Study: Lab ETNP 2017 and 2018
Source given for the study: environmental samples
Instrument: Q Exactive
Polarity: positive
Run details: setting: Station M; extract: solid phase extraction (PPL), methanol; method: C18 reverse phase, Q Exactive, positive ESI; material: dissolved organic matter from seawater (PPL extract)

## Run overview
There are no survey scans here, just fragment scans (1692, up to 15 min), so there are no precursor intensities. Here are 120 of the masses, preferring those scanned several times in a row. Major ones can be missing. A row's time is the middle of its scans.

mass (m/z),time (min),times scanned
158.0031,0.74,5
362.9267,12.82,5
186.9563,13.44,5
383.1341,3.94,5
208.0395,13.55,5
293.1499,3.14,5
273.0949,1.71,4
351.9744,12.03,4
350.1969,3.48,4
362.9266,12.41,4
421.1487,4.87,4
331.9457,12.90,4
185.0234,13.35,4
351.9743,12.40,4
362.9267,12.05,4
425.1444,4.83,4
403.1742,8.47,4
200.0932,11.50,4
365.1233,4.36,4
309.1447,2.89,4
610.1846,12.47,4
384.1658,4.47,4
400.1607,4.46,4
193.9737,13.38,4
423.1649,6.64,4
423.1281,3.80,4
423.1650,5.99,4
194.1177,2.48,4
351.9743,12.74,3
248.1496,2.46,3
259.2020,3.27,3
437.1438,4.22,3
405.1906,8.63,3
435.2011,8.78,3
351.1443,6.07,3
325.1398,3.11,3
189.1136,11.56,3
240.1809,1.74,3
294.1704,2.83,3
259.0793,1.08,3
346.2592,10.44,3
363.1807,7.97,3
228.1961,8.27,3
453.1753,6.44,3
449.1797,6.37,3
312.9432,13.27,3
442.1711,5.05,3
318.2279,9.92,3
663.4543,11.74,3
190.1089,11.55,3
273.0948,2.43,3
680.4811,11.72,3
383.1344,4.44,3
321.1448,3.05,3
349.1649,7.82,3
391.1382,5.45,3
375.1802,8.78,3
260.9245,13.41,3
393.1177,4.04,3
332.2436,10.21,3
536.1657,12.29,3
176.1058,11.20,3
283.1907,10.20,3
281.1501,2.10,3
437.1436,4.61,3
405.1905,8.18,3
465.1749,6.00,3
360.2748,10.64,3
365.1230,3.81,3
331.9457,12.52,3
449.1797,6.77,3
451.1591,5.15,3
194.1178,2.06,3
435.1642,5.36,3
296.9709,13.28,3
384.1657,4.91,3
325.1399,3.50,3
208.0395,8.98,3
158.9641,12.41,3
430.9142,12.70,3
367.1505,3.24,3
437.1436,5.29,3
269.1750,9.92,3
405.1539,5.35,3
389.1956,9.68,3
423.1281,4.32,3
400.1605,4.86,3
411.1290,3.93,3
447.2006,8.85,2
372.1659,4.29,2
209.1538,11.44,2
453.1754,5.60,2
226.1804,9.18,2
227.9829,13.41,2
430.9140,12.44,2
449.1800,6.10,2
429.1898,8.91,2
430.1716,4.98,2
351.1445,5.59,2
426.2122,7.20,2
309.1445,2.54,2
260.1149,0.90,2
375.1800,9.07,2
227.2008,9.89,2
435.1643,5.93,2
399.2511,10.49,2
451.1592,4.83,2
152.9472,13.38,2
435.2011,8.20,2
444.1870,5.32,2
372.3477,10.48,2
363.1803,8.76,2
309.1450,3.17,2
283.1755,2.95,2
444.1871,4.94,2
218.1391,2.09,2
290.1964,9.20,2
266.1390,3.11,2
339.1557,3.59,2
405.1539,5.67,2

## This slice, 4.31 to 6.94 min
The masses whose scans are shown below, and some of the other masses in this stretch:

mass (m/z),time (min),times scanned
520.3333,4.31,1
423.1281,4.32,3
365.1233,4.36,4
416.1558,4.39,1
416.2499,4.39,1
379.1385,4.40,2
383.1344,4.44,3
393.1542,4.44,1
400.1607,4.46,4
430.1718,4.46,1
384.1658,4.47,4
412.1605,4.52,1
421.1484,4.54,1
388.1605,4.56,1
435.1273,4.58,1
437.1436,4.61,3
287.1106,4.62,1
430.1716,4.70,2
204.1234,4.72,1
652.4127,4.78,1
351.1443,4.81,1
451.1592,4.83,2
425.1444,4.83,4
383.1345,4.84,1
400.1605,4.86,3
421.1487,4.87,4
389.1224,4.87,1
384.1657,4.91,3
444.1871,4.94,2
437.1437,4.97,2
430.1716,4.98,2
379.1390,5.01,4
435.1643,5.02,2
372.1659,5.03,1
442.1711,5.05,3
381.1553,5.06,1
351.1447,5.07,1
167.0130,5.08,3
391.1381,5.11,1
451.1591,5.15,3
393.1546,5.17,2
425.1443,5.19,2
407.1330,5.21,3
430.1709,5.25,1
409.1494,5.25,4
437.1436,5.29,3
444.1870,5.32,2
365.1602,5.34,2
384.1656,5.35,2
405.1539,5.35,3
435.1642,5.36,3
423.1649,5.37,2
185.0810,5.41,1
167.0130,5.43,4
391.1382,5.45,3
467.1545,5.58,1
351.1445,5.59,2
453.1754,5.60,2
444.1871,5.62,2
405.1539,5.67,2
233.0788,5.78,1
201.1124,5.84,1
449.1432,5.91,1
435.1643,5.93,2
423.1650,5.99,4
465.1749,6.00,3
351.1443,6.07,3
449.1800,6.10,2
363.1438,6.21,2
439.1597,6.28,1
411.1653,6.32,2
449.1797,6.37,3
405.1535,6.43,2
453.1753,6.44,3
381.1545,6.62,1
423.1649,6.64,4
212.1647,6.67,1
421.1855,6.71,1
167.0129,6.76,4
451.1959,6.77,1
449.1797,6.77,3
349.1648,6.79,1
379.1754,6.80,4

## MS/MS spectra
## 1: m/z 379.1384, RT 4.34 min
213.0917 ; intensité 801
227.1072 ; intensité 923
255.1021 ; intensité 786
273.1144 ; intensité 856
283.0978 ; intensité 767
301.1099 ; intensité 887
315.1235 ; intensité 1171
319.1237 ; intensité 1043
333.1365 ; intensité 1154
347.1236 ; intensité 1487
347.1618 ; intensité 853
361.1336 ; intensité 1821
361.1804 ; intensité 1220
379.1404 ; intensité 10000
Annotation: Tentative composition C19H23O8+. (p = 0.50).
Annotated peaks:
- m/z 379.1404 C19H23O8+ precursor
- m/z 315.1235 C18H19O5+ loss of CH2O2 + H2O
- m/z 283.0978 C17H15O4+
- m/z 255.1021 C16H15O3+ loss of C3H8O5
- m/z 227.1072 C15H15O2+ loss of C4H8O6
- m/z 213.0917 C14H13O2+ loss of C5H10O6

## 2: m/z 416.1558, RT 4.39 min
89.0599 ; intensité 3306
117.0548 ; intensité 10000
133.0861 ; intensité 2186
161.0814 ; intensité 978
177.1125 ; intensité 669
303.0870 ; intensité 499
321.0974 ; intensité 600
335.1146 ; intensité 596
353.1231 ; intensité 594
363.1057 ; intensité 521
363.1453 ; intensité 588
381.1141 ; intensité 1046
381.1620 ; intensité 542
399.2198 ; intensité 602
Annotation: Ion C18H26NO10+, likely [M+NH4]+ of C18H22O10; structure open. (p = 0.85).
Annotated peaks:
- m/z 353.1231 C17H21O8+ loss of CH5NO2
- m/z 321.0974 C16H17O7+
- m/z 303.0870 C16H15O6+
- m/z 177.1125 C8H17O4+
- m/z 161.0814 C7H13O4+
- m/z 133.0861 C6H13O3+
- m/z 117.0548 C5H9O3+
- m/z 89.0599 C4H9O2+

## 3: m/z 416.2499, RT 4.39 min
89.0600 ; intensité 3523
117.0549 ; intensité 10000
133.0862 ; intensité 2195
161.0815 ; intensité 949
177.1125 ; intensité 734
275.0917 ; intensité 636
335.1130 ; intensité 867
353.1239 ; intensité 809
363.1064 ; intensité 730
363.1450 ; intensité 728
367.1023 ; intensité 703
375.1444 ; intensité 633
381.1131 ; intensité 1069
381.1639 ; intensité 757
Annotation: Tentatively COC(=O)COCCOCCOCCOCCOCCOCCOCCO or a related isomer (C17H34O10, [M+NH4]+). (p = 0.52). Class: Carboxylic acids and derivatives.
Structure candidates for C17H34O10 [M+NH4]+, most likely first:
- COC(=O)COCCOCCOCCOCCOCCOCCOCCO: 38%
- not listed: 62%
Annotated peaks:
- m/z 177.1125 C8H17O4+
- m/z 161.0815 C7H13O4+
- m/z 133.0862 C6H13O3+
- m/z 117.0549 C5H9O3+
- m/z 89.0600 C4H9O2+

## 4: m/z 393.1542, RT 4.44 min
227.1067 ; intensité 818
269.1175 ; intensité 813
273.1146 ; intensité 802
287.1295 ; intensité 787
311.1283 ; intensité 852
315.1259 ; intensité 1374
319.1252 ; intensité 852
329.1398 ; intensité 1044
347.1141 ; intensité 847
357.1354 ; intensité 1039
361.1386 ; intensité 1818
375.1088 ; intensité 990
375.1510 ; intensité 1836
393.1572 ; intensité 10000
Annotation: Tentative composition C20H25O8+.

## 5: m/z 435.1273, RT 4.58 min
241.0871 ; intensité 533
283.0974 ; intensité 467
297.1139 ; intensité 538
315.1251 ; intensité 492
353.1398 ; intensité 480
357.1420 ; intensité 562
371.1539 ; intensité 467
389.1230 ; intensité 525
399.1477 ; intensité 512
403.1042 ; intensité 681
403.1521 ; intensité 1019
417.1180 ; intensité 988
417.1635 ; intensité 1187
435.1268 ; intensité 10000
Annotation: Tentative composition C19H24NaO10+.

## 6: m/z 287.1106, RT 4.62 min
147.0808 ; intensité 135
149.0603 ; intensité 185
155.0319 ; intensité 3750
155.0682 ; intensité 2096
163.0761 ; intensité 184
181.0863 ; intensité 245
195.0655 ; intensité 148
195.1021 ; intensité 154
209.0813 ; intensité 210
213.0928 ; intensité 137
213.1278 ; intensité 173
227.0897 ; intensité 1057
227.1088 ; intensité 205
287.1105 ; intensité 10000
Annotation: Ion C11H20NaO7+, likely [M+Na]+ of C11H20O7; structure open. (p = 0.94).
Annotated peaks:
- m/z 287.1105 C11H20NaO7+ precursor
- m/z 227.0897 C9H16NaO5+ loss of C2H4O2
- m/z 209.0813 C11H13O4+
- m/z 195.1021 C11H15O3+
- m/z 181.0863 C10H13O3+
- m/z 163.0761 C10H11O2+
- m/z 155.0682 C6H12NaO3+ loss of C5H8O4
- m/z 155.0319 C5H8NaO4+ loss of C6H12O3
- m/z 149.0603 C9H9O2+

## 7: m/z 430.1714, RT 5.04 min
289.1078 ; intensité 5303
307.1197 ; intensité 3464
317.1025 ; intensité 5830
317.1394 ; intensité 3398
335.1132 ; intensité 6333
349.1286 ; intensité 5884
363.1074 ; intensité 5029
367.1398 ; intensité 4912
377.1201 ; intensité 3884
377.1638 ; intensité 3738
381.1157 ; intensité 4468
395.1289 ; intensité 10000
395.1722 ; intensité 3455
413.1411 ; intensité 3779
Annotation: Ion C19H28NO10+, likely [M+NH4]+ of C19H24O10; structure open. (p = 0.95).
Annotated peaks:
- m/z 367.1398 C18H23O8+ loss of CH5NO2
- m/z 363.1074 C18H19O8+
- m/z 349.1286 C18H21O7+
- m/z 335.1132 C17H19O7+
- m/z 317.1394 C18H21O5+
- m/z 317.1025 C17H17O6+
- m/z 289.1078 C16H17O5+

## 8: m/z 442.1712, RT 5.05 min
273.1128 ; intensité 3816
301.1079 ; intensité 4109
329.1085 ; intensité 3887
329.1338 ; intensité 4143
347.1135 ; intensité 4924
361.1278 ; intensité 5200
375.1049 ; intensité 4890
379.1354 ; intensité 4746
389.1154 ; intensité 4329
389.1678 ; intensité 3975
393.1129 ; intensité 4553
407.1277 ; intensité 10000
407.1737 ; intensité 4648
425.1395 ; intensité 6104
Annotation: Composition C20H28NO10+; not identified further.

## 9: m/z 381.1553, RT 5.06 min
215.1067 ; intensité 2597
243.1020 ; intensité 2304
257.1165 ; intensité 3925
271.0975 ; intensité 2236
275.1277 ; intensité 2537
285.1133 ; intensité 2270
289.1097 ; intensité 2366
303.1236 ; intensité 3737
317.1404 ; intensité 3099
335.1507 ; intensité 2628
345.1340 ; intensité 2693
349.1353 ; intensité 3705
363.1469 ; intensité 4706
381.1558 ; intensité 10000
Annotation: Ion C19H25O8+, likely [M+H]+ of C19H24O8; structure open. (p = 0.90).
Annotated peaks:
- m/z 381.1558 C19H25O8+ precursor
- m/z 345.1340 C19H21O6+ loss of 2 H2O
- m/z 303.1236 C17H19O5+ loss of C2H6O3
- m/z 285.1133 C17H17O4+
- m/z 275.1277 C16H19O4+ loss of C3H6O4
- m/z 271.0975 C16H15O4+
- m/z 243.1020 C15H15O3+ loss of C4H10O5
- m/z 215.1067 C14H15O2+ loss of C5H10O6

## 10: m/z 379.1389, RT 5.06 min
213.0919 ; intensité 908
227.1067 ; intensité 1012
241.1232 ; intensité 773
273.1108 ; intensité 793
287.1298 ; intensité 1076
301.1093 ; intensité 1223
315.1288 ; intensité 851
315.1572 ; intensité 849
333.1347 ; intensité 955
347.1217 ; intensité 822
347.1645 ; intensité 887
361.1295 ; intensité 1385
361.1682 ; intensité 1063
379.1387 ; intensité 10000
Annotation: Composition C19H23O8+; not identified further. A better scan would help confirm this. (p = 0.96).
Annotated peaks:
- m/z 379.1387 C19H23O8+ precursor
- m/z 361.1295 C19H21O7+ loss of H2O
- m/z 333.1347 C18H21O6+ loss of CH2O2
- m/z 241.1232 C16H17O2+ loss of C3H6O6
- m/z 227.1067 C15H15O2+ loss of C4H8O6
- m/z 213.0919 C14H13O2+ loss of C5H10O6

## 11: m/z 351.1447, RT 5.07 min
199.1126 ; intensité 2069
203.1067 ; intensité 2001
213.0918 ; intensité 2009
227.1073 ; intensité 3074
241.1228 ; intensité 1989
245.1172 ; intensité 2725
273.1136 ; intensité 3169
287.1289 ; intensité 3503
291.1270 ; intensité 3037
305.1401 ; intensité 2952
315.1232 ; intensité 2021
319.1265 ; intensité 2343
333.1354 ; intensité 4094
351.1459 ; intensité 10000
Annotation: Ion C18H23O7+, likely [M+H]+ of C18H22O7; structure open. (p = 0.84).
Annotated peaks:
- m/z 351.1459 C18H23O7+ precursor
- m/z 315.1232 C18H19O5+ loss of 2 H2O
- m/z 287.1289 C17H19O4+ loss of CH2O2 + H2O
- m/z 245.1172 C15H17O3+ loss of C3H6O4
- m/z 241.1228 C16H17O2+ loss of C2H6O5
- m/z 227.1073 C15H15O2+ loss of C3H8O5
- m/z 213.0918 C14H13O2+ loss of C4H10O5
- m/z 203.1067 C13H15O2+ loss of C5H8O5
- m/z 199.1126 C14H15O+ loss of C4H8O6

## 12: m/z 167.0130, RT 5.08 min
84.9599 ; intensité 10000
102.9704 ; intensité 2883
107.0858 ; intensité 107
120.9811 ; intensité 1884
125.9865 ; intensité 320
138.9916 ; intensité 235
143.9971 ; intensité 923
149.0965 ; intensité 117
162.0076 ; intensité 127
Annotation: Reads as inorganic or metal-containing ion. (p = 0.80)

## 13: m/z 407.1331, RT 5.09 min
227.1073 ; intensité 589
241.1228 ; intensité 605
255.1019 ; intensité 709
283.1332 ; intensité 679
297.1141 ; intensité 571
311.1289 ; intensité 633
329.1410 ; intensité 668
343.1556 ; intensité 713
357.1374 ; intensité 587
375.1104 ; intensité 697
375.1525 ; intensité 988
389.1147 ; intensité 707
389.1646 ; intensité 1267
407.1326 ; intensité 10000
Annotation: Tentative composition C20H23O9+. Another ion of the same compound would help confirm this. (p = 0.57).
Annotated peaks:
- m/z 407.1326 C20H23O9+ precursor
- m/z 311.1289 C19H19O4+ loss of CH4O5
- m/z 283.1332 C18H19O3+ loss of C2H4O6
- m/z 255.1019 C16H15O3+ loss of C4H8O6
- m/z 241.1228 C16H17O2+ loss of C4H6O7
- m/z 227.1073 C15H15O2+ loss of C5H8O7

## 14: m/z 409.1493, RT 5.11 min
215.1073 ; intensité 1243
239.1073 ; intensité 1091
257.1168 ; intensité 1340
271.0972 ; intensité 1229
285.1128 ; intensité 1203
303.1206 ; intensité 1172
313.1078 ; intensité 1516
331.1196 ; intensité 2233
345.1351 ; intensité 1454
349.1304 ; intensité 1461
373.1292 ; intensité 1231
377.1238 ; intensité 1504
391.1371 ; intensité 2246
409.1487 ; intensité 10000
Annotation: Ion C20H25O9+, likely [M+H]+ of C20H24O9; structure open. (p = 0.92).
Structure candidates for C20H24O9 [M+H]+, most likely first:
- COC(=O)C(C)C1OC(=O)C=C2C1C(O)C1OC(=O)C3(C)C(O)C4OC4C2(C)C13 (in silico): 12%
- not listed: 88%
Annotated peaks:
- m/z 409.1487 C20H25O9+ precursor
- m/z 377.1238 C19H21O8+ loss of CH4O
- m/z 373.1292 C20H21O7+ loss of 2 H2O
- m/z 313.1078 C18H17O5+
- m/z 285.1128 C17H17O4+ loss of C3H8O5
- m/z 271.0972 C16H15O4+ loss of C4H10O5
- m/z 257.1168 C16H17O3+ loss of C4H8O6
- m/z 239.1073 C16H15O2+ loss of C4H10O7
- m/z 215.1073 C14H15O2+ loss of C6H10O7

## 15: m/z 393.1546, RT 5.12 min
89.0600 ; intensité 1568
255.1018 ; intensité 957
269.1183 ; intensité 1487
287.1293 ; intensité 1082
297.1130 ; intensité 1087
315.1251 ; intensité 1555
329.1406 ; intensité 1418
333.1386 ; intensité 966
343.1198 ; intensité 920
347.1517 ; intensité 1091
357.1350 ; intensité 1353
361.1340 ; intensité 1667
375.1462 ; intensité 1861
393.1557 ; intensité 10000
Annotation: Ion C20H25O8+, likely [M+H]+ of C20H24O8; structure open. (p = 0.92).
Annotated peaks:
- m/z 393.1557 C20H25O8+ precursor
- m/z 357.1350 C20H21O6+ loss of 2 H2O
- m/z 297.1130 C18H17O4+
- m/z 269.1183 C17H17O3+ loss of C3H8O5
- m/z 255.1018 C16H15O3+ loss of C4H10O5
- m/z 89.0600 C4H9O2+

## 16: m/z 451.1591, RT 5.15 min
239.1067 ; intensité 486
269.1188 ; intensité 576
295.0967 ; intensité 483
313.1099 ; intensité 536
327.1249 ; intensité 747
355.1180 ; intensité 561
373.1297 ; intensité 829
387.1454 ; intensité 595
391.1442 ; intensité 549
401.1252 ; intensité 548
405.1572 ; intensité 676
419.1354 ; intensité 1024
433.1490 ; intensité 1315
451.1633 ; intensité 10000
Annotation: Reads as metal adduct ion. (p = 0.66)

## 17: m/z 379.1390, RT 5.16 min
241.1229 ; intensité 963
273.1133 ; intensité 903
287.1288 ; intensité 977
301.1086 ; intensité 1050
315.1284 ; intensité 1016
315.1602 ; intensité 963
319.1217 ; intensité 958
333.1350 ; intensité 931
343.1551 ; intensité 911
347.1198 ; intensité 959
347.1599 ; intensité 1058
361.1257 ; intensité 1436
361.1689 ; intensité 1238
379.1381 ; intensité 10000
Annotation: Tentative composition C19H23O8+. (p = 0.82).
Annotated peaks:
- m/z 379.1381 C19H23O8+ precursor
- m/z 301.1086 C17H17O5+ loss of C2H6O3
- m/z 287.1288 C17H19O4+ loss of C2H4O4
- m/z 273.1133 C16H17O4+ loss of C3H6O4
- m/z 241.1229 C16H17O2+ loss of C3H6O6

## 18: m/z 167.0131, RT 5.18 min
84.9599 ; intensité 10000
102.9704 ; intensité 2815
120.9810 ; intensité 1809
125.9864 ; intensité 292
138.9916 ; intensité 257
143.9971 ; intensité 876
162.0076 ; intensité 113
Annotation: Reads as inorganic or metal-containing ion. (p = 0.80)

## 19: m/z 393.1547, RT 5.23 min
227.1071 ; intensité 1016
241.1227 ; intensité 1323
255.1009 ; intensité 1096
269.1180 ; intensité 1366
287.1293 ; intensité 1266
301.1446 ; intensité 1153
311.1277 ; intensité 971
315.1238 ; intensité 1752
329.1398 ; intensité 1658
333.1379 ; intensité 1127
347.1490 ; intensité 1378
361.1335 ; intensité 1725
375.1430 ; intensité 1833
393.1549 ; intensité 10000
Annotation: Ion C20H25O8+, likely [M+H]+ of C20H24O8; structure open. (p = 0.88).
Annotated peaks:
- m/z 393.1549 C20H25O8+ precursor
- m/z 375.1430 C20H23O7+ loss of H2O
- m/z 347.1490 C19H23O6+ loss of CH2O2
- m/z 329.1398 C19H21O5+ loss of CH2O2 + H2O
- m/z 315.1238 C18H19O5+ loss of C2H6O3
- m/z 311.1277 C19H19O4+
- m/z 301.1446 C18H21O4+ loss of C2H4O4
- m/z 269.1180 C17H17O3+ loss of C3H8O5
- m/z 241.1227 C16H17O2+ loss of C4H8O6
- m/z 227.1071 C15H15O2+ loss of C5H10O6

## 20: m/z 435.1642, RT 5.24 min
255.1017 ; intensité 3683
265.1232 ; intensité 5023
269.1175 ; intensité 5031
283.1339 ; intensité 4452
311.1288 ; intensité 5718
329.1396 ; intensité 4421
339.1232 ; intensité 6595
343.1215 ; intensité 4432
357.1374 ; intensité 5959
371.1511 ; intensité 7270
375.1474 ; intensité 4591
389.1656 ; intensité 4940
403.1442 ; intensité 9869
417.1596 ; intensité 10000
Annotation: Tentative composition C22H27O9+. A better scan would help confirm this. (p = 0.88).
Annotated peaks:
- m/z 339.1232 C20H19O5+
- m/z 329.1396 C19H21O5+ loss of C3H6O4
- m/z 311.1288 C19H19O4+ loss of C3H8O5
- m/z 283.1339 C18H19O3+ loss of C4H8O6
- m/z 269.1175 C17H17O3+ loss of C5H10O6
- m/z 265.1232 C18H17O2+ loss of C4H10O7
- m/z 255.1017 C16H15O3+ loss of C6H12O6

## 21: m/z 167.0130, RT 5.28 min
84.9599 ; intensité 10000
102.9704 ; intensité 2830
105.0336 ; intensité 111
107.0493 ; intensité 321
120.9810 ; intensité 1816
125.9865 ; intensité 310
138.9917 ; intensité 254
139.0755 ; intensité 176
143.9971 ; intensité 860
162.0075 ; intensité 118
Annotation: Reads as inorganic or metal-containing ion. (p = 0.80)

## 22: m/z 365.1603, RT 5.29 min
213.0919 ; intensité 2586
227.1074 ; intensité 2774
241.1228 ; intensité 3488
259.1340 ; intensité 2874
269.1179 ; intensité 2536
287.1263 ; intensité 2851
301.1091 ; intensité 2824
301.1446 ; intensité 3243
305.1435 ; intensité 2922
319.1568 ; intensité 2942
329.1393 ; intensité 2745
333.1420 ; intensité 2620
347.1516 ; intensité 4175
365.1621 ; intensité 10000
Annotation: Ion C19H25O7+, likely [M+H]+ of C19H24O7; structure open. (p = 0.95).
Annotated peaks:
- m/z 365.1621 C19H25O7+ precursor
- m/z 329.1393 C19H21O5+ loss of 2 H2O
- m/z 301.1446 C18H21O4+ loss of CH2O2 + H2O
- m/z 269.1179 C17H17O3+
- m/z 259.1340 C16H19O3+ loss of C3H6O4
- m/z 241.1228 C16H17O2+ loss of C3H8O5
- m/z 227.1074 C15H15O2+ loss of C4H10O5
- m/z 213.0919 C14H13O2+ loss of C5H12O5

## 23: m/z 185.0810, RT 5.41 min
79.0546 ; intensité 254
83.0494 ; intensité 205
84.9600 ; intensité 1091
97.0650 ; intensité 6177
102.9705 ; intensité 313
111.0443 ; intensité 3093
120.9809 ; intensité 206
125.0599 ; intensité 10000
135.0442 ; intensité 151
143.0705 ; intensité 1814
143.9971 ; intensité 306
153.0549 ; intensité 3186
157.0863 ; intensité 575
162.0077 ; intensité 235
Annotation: Composition C9H13O4+; not identified further. (p = 1.00).
Annotated peaks:
- m/z 157.0863 C8H13O3+ loss of CO
- m/z 153.0549 C8H9O3+ loss of CH4O
- m/z 143.0705 C7H11O3+ loss of C2H2O
- m/z 125.0599 C7H9O2+ loss of C2H4O2
- m/z 111.0443 C6H7O2+ loss of C3H6O2
- m/z 97.0650 C6H9O+ loss of C3H4O3

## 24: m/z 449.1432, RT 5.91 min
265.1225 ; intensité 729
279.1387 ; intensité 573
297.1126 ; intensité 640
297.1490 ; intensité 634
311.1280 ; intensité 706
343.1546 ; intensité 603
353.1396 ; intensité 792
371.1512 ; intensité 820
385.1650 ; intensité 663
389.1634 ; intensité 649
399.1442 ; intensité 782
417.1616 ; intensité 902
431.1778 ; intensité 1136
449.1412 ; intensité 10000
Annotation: Tentative composition C20H26NaO10+. Another ion of the same compound would help confirm this.

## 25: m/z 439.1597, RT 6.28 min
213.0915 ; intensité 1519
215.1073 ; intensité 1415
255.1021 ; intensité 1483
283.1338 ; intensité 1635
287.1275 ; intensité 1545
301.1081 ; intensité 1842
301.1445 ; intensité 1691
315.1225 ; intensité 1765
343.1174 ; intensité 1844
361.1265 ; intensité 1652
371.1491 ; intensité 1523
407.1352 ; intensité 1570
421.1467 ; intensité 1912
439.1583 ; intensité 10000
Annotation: Tentative composition C21H27O10+. (p = 0.58).
Annotated peaks:
- m/z 439.1583 C21H27O10+ precursor
- m/z 407.1352 C20H23O9+ loss of CH4O
- m/z 343.1174 C19H19O6+
- m/z 315.1225 C18H19O5+ loss of C3H8O5
- m/z 301.1445 C18H21O4+ loss of C3H6O6
- m/z 301.1081 C17H17O5+ loss of C4H10O5
- m/z 287.1275 C17H19O4+ loss of C4H8O6
- m/z 283.1338 C18H19O3+ loss of C3H8O7
- m/z 255.1021 C16H15O3+ loss of C5H12O7
- m/z 215.1073 C14H15O2+
- m/z 213.0915 C14H13O2+

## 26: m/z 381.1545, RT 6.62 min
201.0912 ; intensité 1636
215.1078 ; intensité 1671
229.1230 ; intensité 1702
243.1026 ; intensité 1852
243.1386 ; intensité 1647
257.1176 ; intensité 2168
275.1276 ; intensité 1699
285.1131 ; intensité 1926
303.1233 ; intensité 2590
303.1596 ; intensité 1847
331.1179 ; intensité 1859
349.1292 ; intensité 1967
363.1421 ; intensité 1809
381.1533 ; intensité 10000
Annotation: Composition C19H25O8+; not identified further. (p = 1.00).
Annotated peaks:
- m/z 381.1533 C19H25O8+ precursor
- m/z 349.1292 C18H21O7+ loss of CH4O
- m/z 331.1179 C18H19O6+
- m/z 303.1596 C18H23O4+ loss of CH2O4
- m/z 303.1233 C17H19O5+ loss of C2H6O3
- m/z 285.1131 C17H17O4+
- m/z 275.1276 C16H19O4+ loss of C3H6O4
- m/z 257.1176 C16H17O3+ loss of C3H8O5
- m/z 243.1386 C16H19O2+ loss of C3H6O6
- m/z 243.1026 C15H15O3+ loss of C4H10O5
- m/z 229.1230 C15H17O2+ loss of C4H8O6
- m/z 215.1078 C14H15O2+ loss of C5H10O6
- m/z 201.0912 C13H13O2+ loss of C6H12O6

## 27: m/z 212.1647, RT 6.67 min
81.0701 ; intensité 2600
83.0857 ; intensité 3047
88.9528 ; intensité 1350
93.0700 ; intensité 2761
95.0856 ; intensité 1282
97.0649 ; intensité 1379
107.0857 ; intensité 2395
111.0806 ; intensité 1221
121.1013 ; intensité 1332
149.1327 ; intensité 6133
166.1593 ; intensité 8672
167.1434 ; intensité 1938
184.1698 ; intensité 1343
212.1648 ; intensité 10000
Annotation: Composition C12H22NO2+; not identified further. (p = 1.00).
Annotated peaks:
- m/z 212.1648 C12H22NO2+ precursor
- m/z 184.1698 C11H22NO+ loss of CO
- m/z 167.1434 C11H19O+ loss of CH3NO
- m/z 166.1593 C11H20N+ loss of CH2O2
- m/z 149.1327 C11H17+ loss of CH5NO2
- m/z 121.1013 C9H13+ loss of C3H9NO2
- m/z 111.0806 C7H11O+ loss of C5H11NO
- m/z 107.0857 C8H11+ loss of C4H11NO2
- m/z 97.0649 C6H9O+ loss of C6H13NO
- m/z 95.0856 C7H11+ loss of C5H11NO2
- m/z 93.0700 C7H9+ loss of C5H13NO2
- m/z 83.0857 C6H11+ loss of C6H11NO2
- m/z 81.0701 C6H9+ loss of C6H13NO2

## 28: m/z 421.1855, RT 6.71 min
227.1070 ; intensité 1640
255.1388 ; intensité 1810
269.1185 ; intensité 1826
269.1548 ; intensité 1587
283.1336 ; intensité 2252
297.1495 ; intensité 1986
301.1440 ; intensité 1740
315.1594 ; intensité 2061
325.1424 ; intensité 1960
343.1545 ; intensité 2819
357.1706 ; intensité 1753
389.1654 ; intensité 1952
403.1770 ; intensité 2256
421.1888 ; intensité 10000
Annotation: Ion C22H29O8+, likely [M+H]+ of C22H28O8; structure open. (p = 0.83).
Annotated peaks:
- m/z 421.1888 C22H29O8+ precursor
- m/z 403.1770 C22H27O7+ loss of H2O
- m/z 357.1706 C21H25O5+ loss of CH2O2 + H2O
- m/z 343.1545 C20H23O5+ loss of C2H6O3
- m/z 315.1594 C19H23O4+ loss of C3H6O4
- m/z 301.1440 C18H21O4+ loss of C4H8O4
- m/z 297.1495 C19H21O3+ loss of C3H8O5
- m/z 283.1336 C18H19O3+ loss of C4H10O5
- m/z 269.1548 C18H21O2+ loss of C4H8O6
- m/z 269.1185 C17H17O3+ loss of C5H12O5
- m/z 255.1388 C17H19O2+ loss of C5H10O6
- m/z 227.1070 C15H15O2+ loss of C7H14O6

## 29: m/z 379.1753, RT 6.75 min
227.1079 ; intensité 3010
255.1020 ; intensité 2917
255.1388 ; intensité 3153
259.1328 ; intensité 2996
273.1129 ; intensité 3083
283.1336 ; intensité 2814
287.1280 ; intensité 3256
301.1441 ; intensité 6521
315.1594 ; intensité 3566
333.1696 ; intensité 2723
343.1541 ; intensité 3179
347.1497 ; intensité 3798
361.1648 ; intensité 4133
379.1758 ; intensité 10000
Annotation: Ion C20H27O7+, likely [M+H]+ of C20H26O7; structure open. (p = 0.90).
Annotated peaks:
- m/z 379.1758 C20H27O7+ precursor
- m/z 361.1648 C20H25O6+ loss of H2O
- m/z 347.1497 C19H23O6+ loss of CH4O
- m/z 343.1541 C20H23O5+ loss of 2 H2O
- m/z 333.1696 C19H25O5+ loss of CH2O2
- m/z 315.1594 C19H23O4+ loss of CH2O2 + H2O
- m/z 301.1441 C18H21O4+ loss of C2H6O3
- m/z 287.1280 C17H19O4+ loss of C3H8O3
- m/z 283.1336 C18H19O3+
- m/z 273.1129 C16H17O4+ loss of C4H10O3
- m/z 259.1328 C16H19O3+ loss of C4H8O4
- m/z 255.1388 C17H19O2+ loss of C3H8O5
- m/z 227.1079 C15H15O2+ loss of C5H12O5

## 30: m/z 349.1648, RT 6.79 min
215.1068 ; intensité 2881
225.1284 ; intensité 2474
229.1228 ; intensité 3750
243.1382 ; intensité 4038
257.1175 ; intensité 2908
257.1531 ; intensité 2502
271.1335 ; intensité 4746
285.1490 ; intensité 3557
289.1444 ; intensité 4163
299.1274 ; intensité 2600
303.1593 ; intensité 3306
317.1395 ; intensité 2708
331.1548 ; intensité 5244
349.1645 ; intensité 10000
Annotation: Composition C19H25O6+; not identified further. (p = 1.00).
Annotated peaks:
- m/z 349.1645 C19H25O6+ precursor
- m/z 331.1548 C19H23O5+ loss of H2O
- m/z 317.1395 C18H21O5+ loss of CH4O
- m/z 303.1593 C18H23O4+ loss of CH2O2
- m/z 299.1274 C18H19O4+
- m/z 289.1444 C17H21O4+ loss of C2H4O2
- m/z 285.1490 C18H21O3+ loss of CH2O2 + H2O
- m/z 271.1335 C17H19O3+ loss of C2H6O3
- m/z 257.1531 C17H21O2+ loss of C2H4O4
- m/z 257.1175 C16H17O3+ loss of C3H8O3
- m/z 243.1382 C16H19O2+ loss of C3H6O4
- m/z 229.1228 C15H17O2+ loss of C4H8O4
- m/z 225.1284 C16H17O+ loss of C3H8O5
- m/z 215.1068 C14H15O2+ loss of C5H10O4

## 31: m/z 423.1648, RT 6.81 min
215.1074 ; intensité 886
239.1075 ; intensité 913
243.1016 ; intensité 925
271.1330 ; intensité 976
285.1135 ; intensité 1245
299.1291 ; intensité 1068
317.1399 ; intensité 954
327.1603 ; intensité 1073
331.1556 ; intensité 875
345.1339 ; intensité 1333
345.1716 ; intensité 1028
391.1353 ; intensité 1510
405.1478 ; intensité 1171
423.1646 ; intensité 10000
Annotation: Ion C21H27O9+, likely [M+H]+ of C21H26O9; structure open. (p = 0.84).
Annotated peaks:
- m/z 423.1646 C21H27O9+ precursor
- m/z 345.1339 C19H21O6+ loss of C2H6O3
- m/z 331.1556 C19H23O5+ loss of C2H4O4
- m/z 327.1603 C20H23O4+ loss of CH4O5
- m/z 317.1399 C18H21O5+ loss of C3H6O4
- m/z 299.1291 C18H19O4+ loss of C3H8O5
- m/z 285.1135 C17H17O4+ loss of C4H10O5
- m/z 271.1330 C17H19O3+ loss of C4H8O6
- m/z 243.1016 C15H15O3+ loss of C6H12O6
- m/z 239.1075 C16H15O2+ loss of C5H12O7
- m/z 215.1074 C14H15O2+

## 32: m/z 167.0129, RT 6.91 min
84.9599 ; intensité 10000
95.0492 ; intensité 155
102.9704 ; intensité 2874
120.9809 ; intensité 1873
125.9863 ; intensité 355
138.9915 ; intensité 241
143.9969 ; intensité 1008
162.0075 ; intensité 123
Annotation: Reads as inorganic or metal-containing ion. (p = 0.80)

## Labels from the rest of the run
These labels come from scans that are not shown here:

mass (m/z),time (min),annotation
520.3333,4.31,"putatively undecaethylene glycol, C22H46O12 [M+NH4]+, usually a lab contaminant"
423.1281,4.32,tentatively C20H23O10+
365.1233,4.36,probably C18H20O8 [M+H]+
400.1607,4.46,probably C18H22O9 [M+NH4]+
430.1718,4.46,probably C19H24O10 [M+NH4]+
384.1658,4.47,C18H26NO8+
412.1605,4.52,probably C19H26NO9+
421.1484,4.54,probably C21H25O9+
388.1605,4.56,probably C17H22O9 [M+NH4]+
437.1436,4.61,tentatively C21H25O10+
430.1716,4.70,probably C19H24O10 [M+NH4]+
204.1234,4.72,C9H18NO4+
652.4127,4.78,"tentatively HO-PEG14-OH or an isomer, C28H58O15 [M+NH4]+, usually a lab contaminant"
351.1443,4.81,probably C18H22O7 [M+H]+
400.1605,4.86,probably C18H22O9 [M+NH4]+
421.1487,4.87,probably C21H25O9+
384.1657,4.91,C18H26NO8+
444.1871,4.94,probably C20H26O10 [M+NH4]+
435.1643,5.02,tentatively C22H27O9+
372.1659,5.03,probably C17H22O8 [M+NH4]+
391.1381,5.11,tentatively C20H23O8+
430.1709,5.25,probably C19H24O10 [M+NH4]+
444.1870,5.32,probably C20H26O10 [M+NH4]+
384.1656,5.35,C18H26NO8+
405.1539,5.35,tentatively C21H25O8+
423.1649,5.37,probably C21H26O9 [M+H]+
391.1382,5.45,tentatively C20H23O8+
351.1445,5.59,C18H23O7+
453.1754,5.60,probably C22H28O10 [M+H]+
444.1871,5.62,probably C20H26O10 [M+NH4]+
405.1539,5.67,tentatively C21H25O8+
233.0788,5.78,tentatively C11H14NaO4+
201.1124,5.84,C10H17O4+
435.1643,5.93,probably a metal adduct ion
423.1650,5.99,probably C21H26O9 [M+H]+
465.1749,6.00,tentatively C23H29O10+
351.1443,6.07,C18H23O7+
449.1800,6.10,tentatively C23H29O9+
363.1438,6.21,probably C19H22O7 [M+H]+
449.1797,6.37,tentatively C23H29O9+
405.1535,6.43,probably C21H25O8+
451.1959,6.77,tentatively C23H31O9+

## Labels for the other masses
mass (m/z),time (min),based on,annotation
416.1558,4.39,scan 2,probably C18H22O10 [M+NH4]+
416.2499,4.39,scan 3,"tentatively COC(=O)COCCOCCOCCOCCOCCOCCOCCO or an isomer, C17H34O10 [M+NH4]+, usually a lab contaminant"
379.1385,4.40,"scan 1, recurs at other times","tentatively C19H23O8+ (perhaps background, or a peak's tail)"
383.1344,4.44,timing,probably [M+H]+ of the molecule that gives 400.1607 (C18H22O9)
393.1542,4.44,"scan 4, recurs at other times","tentatively C20H25O8+ (perhaps background, or a peak's tail)"
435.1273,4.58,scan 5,tentatively C19H24NaO10+
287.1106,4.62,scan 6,probably C11H20O7 [M+Na]+
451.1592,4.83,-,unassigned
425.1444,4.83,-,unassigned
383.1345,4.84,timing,probably [M+H]+ of the molecule that gives 400.1605 (C18H22O9)
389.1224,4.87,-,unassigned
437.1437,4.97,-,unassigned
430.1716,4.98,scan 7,probably C19H24O10 [M+NH4]+
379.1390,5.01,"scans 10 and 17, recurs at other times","probably C19H23O8+ (perhaps background, or a peak's tail)"
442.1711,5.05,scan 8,probably C20H28NO10+
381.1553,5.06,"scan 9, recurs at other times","probably C19H24O8 [M+H]+ (perhaps background, or a peak's tail)"
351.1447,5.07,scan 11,probably C18H22O7 [M+H]+
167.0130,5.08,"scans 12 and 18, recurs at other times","probably an inorganic or metal-containing ion (perhaps background, or a peak's tail)"
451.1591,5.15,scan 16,probably a metal adduct ion
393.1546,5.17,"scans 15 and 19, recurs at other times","probably C20H24O8 [M+H]+ (perhaps background, or a peak's tail)"
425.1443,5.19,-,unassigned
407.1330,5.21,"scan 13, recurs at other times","tentatively C20H23O9+ (perhaps background, or a peak's tail)"
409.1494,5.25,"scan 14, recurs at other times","probably C20H24O9 [M+H]+ (perhaps background, or a peak's tail)"
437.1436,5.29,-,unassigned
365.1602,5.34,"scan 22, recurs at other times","probably C19H24O7 [M+H]+ (perhaps background, or a peak's tail)"
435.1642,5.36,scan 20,tentatively C22H27O9+
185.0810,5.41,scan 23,C9H13O4+
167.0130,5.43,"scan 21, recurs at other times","probably an inorganic or metal-containing ion (perhaps background, or a peak's tail)"
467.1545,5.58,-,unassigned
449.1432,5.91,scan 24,tentatively C20H26NaO10+
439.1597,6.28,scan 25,tentatively C21H27O10+
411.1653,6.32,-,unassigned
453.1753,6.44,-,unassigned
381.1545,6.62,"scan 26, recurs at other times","C19H25O8+ (perhaps background, or a peak's tail)"
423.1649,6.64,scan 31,probably C21H26O9 [M+H]+
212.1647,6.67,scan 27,C12H22NO2+
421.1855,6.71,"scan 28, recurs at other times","probably C22H28O8 [M+H]+ (perhaps background, or a peak's tail)"
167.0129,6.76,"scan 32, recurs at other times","probably an inorganic or metal-containing ion (perhaps background, or a peak's tail)"
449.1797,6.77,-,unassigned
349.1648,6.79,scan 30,C19H25O6+
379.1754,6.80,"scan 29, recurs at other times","probably C20H26O7 [M+H]+ (perhaps background, or a peak's tail)"

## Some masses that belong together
- At 4.46 min, 2 masses probably come from one molecule, C18H22O9: 400.1607 [M+NH4]+ and 383.1344 [M+H]+.
- At 4.86 min, 2 masses probably come from one molecule, C18H22O9: 400.1605 [M+NH4]+ and 383.1345 [M+H]+.